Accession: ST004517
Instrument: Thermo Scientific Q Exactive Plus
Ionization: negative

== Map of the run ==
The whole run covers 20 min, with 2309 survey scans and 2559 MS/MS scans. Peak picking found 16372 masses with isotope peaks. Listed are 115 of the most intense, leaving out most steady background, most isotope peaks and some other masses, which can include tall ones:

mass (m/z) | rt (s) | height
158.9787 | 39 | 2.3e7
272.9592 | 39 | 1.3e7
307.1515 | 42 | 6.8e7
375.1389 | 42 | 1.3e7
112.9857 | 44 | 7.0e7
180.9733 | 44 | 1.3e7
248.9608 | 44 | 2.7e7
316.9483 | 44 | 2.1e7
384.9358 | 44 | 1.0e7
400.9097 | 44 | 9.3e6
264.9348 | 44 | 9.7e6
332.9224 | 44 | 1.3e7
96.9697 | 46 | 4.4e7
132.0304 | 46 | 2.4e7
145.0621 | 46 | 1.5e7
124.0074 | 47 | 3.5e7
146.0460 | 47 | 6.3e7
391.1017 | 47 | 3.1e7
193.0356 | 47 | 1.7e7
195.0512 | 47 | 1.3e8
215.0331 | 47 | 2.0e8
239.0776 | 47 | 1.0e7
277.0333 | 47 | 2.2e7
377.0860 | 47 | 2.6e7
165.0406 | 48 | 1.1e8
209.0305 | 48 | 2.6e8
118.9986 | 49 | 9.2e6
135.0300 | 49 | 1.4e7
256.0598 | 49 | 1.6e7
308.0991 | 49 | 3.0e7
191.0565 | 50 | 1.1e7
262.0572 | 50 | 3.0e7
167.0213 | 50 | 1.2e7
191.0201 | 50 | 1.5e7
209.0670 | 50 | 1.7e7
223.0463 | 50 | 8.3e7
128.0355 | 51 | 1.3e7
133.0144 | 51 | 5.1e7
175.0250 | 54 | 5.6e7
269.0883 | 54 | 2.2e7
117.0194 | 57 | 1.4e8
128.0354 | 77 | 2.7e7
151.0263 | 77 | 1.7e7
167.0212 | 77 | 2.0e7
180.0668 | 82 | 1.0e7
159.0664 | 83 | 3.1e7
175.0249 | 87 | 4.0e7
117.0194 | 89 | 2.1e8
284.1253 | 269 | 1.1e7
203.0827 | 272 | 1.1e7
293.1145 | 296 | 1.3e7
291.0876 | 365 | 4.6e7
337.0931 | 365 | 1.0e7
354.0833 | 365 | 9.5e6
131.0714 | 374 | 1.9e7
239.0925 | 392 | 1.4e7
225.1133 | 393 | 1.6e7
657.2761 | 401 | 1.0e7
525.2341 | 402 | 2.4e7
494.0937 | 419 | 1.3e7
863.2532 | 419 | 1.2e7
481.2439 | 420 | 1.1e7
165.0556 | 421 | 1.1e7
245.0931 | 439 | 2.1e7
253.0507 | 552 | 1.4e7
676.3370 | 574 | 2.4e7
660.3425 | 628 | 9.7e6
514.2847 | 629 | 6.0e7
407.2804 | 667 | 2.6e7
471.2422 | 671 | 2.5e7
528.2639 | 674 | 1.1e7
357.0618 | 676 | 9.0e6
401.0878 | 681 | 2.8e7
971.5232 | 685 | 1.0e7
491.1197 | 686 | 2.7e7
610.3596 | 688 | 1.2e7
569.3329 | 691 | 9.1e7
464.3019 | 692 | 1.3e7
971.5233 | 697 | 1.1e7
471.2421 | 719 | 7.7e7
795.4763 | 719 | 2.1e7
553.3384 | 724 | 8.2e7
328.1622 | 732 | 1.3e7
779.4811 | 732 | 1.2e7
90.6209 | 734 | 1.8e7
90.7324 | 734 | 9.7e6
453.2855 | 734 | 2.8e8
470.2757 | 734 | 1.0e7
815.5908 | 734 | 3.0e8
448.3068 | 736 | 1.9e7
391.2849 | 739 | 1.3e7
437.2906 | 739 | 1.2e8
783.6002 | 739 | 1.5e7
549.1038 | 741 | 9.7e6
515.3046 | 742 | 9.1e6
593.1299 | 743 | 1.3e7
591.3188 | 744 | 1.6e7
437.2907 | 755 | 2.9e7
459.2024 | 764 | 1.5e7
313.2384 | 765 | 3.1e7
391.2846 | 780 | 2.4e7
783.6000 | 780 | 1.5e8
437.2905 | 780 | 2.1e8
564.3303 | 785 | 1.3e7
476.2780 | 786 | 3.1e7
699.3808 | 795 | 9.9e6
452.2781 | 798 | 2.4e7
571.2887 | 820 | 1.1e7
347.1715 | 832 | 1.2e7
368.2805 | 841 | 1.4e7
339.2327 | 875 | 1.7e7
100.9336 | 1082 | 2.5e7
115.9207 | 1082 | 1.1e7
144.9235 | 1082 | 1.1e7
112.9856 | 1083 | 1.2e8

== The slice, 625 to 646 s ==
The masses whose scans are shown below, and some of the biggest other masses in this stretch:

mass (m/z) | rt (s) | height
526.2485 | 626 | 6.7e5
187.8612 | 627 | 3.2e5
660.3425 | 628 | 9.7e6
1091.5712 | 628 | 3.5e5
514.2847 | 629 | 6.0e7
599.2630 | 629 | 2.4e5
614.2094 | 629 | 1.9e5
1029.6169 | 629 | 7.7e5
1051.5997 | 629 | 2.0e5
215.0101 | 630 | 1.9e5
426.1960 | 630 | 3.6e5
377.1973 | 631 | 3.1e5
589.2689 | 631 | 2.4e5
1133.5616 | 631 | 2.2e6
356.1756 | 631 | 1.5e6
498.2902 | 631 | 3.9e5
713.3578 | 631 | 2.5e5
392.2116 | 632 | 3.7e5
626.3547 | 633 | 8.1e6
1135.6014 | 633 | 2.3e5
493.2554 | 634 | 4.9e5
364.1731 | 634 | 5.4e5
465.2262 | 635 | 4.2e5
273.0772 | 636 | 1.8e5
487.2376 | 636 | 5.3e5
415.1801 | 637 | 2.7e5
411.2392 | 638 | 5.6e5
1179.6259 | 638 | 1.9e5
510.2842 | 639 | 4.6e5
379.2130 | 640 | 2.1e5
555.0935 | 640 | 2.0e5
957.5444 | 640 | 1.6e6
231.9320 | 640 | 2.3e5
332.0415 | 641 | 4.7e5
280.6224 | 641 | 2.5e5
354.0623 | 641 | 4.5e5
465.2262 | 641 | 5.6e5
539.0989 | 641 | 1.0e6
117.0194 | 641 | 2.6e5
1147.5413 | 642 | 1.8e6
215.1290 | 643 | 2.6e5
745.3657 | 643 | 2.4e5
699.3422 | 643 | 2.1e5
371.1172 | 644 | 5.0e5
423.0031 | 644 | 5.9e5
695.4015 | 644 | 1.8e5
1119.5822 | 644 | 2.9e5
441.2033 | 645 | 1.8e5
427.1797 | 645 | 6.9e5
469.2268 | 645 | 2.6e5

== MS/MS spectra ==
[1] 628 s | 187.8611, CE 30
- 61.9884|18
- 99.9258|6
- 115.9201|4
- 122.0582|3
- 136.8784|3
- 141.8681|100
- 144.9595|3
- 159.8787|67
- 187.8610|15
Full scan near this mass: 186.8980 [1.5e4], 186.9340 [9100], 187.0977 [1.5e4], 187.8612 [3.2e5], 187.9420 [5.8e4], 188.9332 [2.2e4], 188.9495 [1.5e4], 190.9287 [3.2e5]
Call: Reads as inorganic or metal-containing ion. (p = 0.80)

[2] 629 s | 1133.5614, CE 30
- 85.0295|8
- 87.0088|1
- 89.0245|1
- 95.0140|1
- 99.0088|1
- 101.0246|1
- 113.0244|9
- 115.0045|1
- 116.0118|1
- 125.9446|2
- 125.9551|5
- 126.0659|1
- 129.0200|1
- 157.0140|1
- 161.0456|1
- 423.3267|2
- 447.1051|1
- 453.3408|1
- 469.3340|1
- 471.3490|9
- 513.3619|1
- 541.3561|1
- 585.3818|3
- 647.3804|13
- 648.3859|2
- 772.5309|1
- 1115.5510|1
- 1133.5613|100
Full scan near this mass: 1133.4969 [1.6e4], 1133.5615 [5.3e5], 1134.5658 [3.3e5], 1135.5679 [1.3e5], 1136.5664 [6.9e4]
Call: Formula: undetermined. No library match.

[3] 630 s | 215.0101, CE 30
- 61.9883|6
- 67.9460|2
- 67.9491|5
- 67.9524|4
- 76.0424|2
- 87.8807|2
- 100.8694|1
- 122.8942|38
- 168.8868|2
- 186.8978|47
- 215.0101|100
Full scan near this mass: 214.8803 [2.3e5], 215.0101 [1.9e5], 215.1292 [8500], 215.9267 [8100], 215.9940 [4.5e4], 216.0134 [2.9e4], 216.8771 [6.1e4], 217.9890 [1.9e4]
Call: Reads as inorganic or metal-containing ion. (p = 0.80) The spectrum may be mixed.

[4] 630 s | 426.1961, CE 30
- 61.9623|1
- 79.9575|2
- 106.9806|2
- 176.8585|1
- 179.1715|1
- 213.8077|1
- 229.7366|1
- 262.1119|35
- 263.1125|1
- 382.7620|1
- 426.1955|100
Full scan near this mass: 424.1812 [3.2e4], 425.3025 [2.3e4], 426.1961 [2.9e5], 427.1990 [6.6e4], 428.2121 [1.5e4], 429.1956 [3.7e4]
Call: Best ion formula, uncertain: C21H32NO6S-. (p = 0.54).
Assigned peaks: m/z 106.9806 C2H3O3S-; m/z 262.1119 C11H20NO4S- (C10H12O2 lost); m/z 426.1955 C21H32NO6S- (precursor)

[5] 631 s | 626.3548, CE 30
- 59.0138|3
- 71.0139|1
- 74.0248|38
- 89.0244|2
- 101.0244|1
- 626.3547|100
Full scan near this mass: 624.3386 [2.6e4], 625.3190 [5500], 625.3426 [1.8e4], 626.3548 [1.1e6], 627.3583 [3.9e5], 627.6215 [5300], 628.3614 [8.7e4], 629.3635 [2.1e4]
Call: Likely formula C32H53NO11 ([M-H]-, ion C32H52NO11-). (p = 0.98). Likely class: Steroids and steroid derivatives.
Assigned peaks: m/z 59.0138 C2H3O2-; m/z 74.0248 C2H4NO2-; m/z 89.0244 C3H5O3-; m/z 626.3547 C32H52NO11- (precursor)

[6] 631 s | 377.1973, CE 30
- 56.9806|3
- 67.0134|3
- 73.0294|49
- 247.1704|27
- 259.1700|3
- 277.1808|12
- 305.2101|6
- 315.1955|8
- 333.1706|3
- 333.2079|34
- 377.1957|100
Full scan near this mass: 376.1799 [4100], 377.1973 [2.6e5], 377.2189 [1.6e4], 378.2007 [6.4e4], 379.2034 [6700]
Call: Likely formula C21H30O6 ([M-H]-, ion C21H29O6-). (p = 0.97).
Assigned peaks: m/z 73.0294 C3H5O2-; m/z 247.1704 C16H23O2- (C5H6O4 lost); m/z 259.1700 C17H23O2- (C4H6O4 lost); m/z 277.1808 C17H25O3- (C4H4O3 lost); m/z 315.1955 C20H27O3- (CH2O3 lost); m/z 333.1706 C19H25O5- (C2H4O lost); m/z 333.2079 C20H29O4- (CO2 lost); m/z 377.1957 C21H29O6- (precursor)

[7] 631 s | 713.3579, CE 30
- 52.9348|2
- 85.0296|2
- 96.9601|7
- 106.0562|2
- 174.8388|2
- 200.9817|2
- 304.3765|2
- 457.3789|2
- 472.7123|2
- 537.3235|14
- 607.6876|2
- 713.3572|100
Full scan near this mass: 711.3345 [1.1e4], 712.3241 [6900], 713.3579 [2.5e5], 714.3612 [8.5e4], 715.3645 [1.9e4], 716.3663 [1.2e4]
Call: Mass differences fit C6H8O6 to 537.3235. Formula: undetermined. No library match.

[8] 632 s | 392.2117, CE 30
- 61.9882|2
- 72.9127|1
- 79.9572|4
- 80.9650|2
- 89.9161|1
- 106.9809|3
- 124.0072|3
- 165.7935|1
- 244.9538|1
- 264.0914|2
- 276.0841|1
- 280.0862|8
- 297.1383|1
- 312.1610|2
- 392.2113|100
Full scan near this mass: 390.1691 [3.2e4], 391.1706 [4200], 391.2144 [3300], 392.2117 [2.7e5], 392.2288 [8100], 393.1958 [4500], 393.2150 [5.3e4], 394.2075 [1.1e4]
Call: Ion formula C18H34NO6S-; adduct and structure open. (p = 0.97). Likely class: Fatty Acyls.
Assigned peaks: m/z 80.9650 HO3S-; m/z 106.9809 C2H3O3S-; m/z 124.0072 C2H6NO3S-; m/z 264.0914 C10H18NO5S- (C8H16O lost); m/z 280.0862 C10H18NO6S- (C8H16 lost); m/z 297.1383 C12H25O6S- (C6H9N lost); m/z 392.2113 C18H34NO6S- (precursor)

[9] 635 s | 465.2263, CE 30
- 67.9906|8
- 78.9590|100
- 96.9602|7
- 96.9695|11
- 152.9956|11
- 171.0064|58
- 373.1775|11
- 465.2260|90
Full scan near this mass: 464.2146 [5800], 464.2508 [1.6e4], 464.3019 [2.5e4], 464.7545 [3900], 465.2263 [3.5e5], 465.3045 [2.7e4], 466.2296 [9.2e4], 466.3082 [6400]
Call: Likely the lipid LPA 18:2;O2 (C21H39O9P, [M-H]-). (p = 0.82).
Assigned peaks: m/z 78.9590 O3P-; m/z 96.9695 H2O4P-; m/z 152.9956 C3H6O5P-; m/z 171.0064 C3H8O6P-; m/z 373.1775 C18H30O6P- (C3H8O3 lost); m/z 465.2260 C21H38O9P- (precursor)

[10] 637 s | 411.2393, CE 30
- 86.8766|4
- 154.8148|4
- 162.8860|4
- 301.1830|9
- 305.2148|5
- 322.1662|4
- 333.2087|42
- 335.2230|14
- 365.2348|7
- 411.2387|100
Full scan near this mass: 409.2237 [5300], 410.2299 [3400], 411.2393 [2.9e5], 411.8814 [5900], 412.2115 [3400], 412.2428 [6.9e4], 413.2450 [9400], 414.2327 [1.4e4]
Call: Best ion formula, uncertain: C22H35O7-. This spectrum alone may not be enough to confirm it.

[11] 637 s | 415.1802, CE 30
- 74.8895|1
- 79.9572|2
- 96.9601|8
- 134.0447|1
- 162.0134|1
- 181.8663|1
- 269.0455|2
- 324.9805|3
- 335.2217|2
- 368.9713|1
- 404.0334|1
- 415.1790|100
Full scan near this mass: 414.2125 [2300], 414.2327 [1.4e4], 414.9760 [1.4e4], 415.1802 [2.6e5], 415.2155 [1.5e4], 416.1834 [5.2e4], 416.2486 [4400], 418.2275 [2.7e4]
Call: Best ion formula, uncertain: C20H31O7S-. (p = 0.70).
Assigned peaks: m/z 96.9601 HO4S-; m/z 335.2217 C20H31O4- (SO3 lost); m/z 415.1790 C20H31O7S- (precursor)

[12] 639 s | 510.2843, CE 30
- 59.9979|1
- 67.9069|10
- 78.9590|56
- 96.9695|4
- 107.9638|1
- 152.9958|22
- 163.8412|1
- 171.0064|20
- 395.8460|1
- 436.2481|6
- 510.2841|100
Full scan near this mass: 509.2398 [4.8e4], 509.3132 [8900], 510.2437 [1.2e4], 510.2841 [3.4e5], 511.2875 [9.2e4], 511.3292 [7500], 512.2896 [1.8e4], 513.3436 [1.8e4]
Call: Likely formula C23H46NO9P ([M-H]-, ion C23H45NO9P-). (p = 0.96).
Chance of each structure for C23H46NO9P [M-H]-: CCCCCCCCCCCCCCCCC(=O)NC(COP(=O)(O)OCC(O)CO)C(=O)O (in silico) (0.12); 1-(2-methoxy-6Z-hexadecenyl)-glycero-3-phosphoserine, CCCCCCCCCC=CCCCC(COCC(O)COP(=O)(O)OCC(N)C(=O)O)OC (0.05); none of these (0.83)
Assigned peaks: m/z 78.9590 O3P-; m/z 96.9695 H2O4P-; m/z 152.9958 C3H6O5P-; m/z 171.0064 C3H8O6P-; m/z 510.2841 C23H45NO9P- (precursor)

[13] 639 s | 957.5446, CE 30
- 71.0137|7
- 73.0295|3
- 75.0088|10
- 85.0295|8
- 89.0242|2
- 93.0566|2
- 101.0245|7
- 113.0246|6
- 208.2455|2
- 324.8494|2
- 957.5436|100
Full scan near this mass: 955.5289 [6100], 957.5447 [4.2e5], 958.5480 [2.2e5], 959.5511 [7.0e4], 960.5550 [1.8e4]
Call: Best ion formula, uncertain: C49H81O18-. (p = 0.71).
Assigned peaks: m/z 71.0137 C3H3O2-; m/z 73.0295 C3H5O2-; m/z 75.0088 C2H3O3-; m/z 85.0295 C4H5O2-; m/z 89.0242 C3H5O3-; m/z 93.0566 C3H9O3-; m/z 101.0245 C4H5O3-; m/z 113.0246 C5H5O3-; m/z 957.5436 C49H81O18- (precursor)

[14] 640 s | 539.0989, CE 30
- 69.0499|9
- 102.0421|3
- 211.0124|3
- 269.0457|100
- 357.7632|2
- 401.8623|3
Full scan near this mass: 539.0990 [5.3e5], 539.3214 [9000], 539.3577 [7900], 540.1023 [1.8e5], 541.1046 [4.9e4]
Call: Best ion formula, uncertain: C30H19O10-. (p = 0.85).
Assigned peaks: m/z 269.0457 C15H9O5-

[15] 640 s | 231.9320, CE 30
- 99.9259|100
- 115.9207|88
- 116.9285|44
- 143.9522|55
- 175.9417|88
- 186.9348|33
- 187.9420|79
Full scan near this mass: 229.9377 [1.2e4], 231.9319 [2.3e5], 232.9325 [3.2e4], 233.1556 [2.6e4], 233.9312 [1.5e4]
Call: Reads as inorganic or metal-containing ion. (p = 0.80)

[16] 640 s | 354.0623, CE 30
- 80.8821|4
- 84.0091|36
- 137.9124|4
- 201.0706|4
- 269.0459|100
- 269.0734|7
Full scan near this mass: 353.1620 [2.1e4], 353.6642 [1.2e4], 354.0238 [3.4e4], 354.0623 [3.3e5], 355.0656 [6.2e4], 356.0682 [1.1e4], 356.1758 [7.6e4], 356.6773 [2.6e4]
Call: Formula C18H13NO7 ([M-H]-), rings plus double bonds: 13. No structure assigned.
Assigned peaks: m/z 84.0091 C3H2NO2-; m/z 201.0706 C16H9- (C2H3NO7 lost); m/z 269.0459 C15H9O5- (C3H3NO2 lost)

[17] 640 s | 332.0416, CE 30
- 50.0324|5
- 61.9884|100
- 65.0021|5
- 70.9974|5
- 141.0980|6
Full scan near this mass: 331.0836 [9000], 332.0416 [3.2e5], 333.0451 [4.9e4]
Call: Best ion formula, uncertain: C15H10NO8-. (p = 0.51)

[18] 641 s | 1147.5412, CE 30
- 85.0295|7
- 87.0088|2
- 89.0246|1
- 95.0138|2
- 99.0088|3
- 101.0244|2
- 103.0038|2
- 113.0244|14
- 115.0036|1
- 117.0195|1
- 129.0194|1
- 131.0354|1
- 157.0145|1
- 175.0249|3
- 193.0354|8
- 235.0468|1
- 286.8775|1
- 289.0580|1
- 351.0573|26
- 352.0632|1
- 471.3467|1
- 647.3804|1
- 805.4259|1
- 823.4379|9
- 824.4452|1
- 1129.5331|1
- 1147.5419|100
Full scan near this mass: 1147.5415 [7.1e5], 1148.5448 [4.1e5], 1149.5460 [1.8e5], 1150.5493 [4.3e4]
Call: Formula: undetermined. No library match.

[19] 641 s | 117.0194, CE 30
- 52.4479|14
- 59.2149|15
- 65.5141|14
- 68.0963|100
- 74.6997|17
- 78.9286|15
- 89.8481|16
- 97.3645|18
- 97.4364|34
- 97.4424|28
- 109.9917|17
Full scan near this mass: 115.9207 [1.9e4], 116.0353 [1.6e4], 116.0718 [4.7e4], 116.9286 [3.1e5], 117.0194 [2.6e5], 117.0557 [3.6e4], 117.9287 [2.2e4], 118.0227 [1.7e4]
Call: Ion formula C4H5O4-; adduct and structure open. Some main peaks are unassigned, so the spectrum may be mixed. The spectrum may be mixed.

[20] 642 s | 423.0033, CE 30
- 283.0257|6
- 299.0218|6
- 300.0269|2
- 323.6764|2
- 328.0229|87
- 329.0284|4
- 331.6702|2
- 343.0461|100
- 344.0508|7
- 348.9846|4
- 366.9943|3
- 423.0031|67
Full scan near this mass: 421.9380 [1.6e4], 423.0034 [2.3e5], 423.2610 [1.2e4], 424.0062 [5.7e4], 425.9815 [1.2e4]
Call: Likely formula C17H12O11S ([M-H]-, ion C17H11O11S-). (p = 0.98).
Assigned peaks: m/z 343.0461 C17H11O8- (SO3 lost); m/z 423.0031 C17H11O11S- (precursor)

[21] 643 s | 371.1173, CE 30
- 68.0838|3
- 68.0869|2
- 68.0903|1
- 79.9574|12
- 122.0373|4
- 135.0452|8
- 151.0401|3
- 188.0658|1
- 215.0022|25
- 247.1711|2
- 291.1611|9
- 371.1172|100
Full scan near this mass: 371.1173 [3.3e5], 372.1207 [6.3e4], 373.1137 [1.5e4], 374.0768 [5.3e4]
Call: Likely formula C17H24O7S ([M-H]-, ion C17H23O7S-). (p = 0.98).
Chance of each structure for C17H24O7S [M-H]-: Cc1cc(OS(=O)(=O)O)cc2c1OC(C)(CCCC(C)C(=O)O)CC2 (in silico) (0.11); none of these (0.89)
Assigned peaks: m/z 122.0373 C7H6O2-•; m/z 135.0452 C8H7O2-; m/z 151.0401 C8H7O3-; m/z 215.0022 C8H7O5S- (C9H16O2 lost); m/z 247.1711 C16H23O2- (CO5S lost); m/z 371.1172 C17H23O7S- (precursor)

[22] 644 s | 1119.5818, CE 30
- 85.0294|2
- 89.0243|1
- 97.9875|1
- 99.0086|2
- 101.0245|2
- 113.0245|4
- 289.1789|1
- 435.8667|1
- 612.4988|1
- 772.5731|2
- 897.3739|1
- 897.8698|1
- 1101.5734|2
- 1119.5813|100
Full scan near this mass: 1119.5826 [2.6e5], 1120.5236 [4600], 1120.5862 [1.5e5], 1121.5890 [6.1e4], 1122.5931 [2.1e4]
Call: Formula: undetermined. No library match.

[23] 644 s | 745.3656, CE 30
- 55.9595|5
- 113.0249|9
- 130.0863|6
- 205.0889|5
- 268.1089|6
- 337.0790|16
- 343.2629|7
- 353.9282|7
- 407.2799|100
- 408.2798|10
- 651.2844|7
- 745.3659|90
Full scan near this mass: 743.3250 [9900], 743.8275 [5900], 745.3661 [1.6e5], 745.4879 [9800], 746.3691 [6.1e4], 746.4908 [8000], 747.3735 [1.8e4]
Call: Likely formula C36H58O16 ([M-H]-, ion C36H57O16-). (p = 0.95). Likely class: Steroids and steroid derivatives.
Chance of each structure for C36H58O16 [M-H]-: CC(CCC(=O)OC1OC(CO)C(OC2OC(C(=O)O)C(O)C(O)C2O)C(O)C1O)C1CCC2C3C(O)CC4CC(O)CCC4(C)C3CC(O)C12C (in silico) (0.10); CC(CCC(=O)OC1OC(COC2OC(C(=O)O)C(O)C(O)C2O)C(O)C(O)C1O)C1CCC2C3C(O)CC4CC(O)CCC4(C)C3CC(O)C12C (in silico) (0.06); none of these (0.84)
Assigned peaks: m/z 113.0249 C5H5O3-; m/z 407.2799 C24H39O5-; m/z 745.3659 C36H57O16- (precursor)

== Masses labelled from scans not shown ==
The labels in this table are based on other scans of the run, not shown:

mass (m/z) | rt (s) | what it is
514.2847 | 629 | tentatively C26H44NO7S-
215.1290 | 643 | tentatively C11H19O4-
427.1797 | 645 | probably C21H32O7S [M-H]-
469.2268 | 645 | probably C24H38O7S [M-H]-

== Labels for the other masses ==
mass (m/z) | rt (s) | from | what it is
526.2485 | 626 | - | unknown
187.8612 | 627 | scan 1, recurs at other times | probably an inorganic or metal-containing ion (perhaps background, or a peak's tail)
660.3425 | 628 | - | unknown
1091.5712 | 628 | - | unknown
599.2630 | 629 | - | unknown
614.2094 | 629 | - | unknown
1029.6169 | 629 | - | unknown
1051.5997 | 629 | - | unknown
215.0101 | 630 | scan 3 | probably an inorganic or metal-containing ion
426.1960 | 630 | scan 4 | tentatively C21H32NO6S-
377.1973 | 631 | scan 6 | probably C21H30O6 [M-H]-
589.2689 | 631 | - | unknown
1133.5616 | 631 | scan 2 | unknown
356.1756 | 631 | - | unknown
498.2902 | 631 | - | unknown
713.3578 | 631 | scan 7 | unknown
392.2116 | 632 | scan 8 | C18H34NO6S-
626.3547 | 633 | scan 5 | probably C32H53NO11 [M-H]-
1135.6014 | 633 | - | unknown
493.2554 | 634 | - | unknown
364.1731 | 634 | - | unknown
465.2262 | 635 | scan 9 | likely LPA 18:2;O2, C21H39O9P [M-H]-
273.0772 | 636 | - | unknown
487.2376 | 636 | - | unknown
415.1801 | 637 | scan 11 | tentatively C20H31O7S-
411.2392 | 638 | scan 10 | tentatively C22H35O7-
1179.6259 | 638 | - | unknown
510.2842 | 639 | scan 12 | probably C23H46NO9P [M-H]-
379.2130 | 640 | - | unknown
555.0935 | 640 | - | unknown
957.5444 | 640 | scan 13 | tentatively C49H81O18-
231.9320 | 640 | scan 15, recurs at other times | probably an inorganic or metal-containing ion (perhaps background, or a peak's tail)
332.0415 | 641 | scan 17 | tentatively C15H10NO8-
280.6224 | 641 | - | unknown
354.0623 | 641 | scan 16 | probably C18H13NO7 [M-H]-
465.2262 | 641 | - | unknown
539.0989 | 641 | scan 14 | tentatively C30H19O10-
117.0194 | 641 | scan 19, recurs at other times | probably C4H5O4- (the spectrum may be mixed) (perhaps background, or a peak's tail)
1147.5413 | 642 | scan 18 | unknown
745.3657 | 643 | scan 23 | probably C36H58O16 [M-H]-
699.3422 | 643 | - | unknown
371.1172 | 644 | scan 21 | probably C17H24O7S [M-H]-
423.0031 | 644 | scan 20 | probably C17H12O11S [M-H]-
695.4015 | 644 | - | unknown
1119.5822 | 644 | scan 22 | unknown
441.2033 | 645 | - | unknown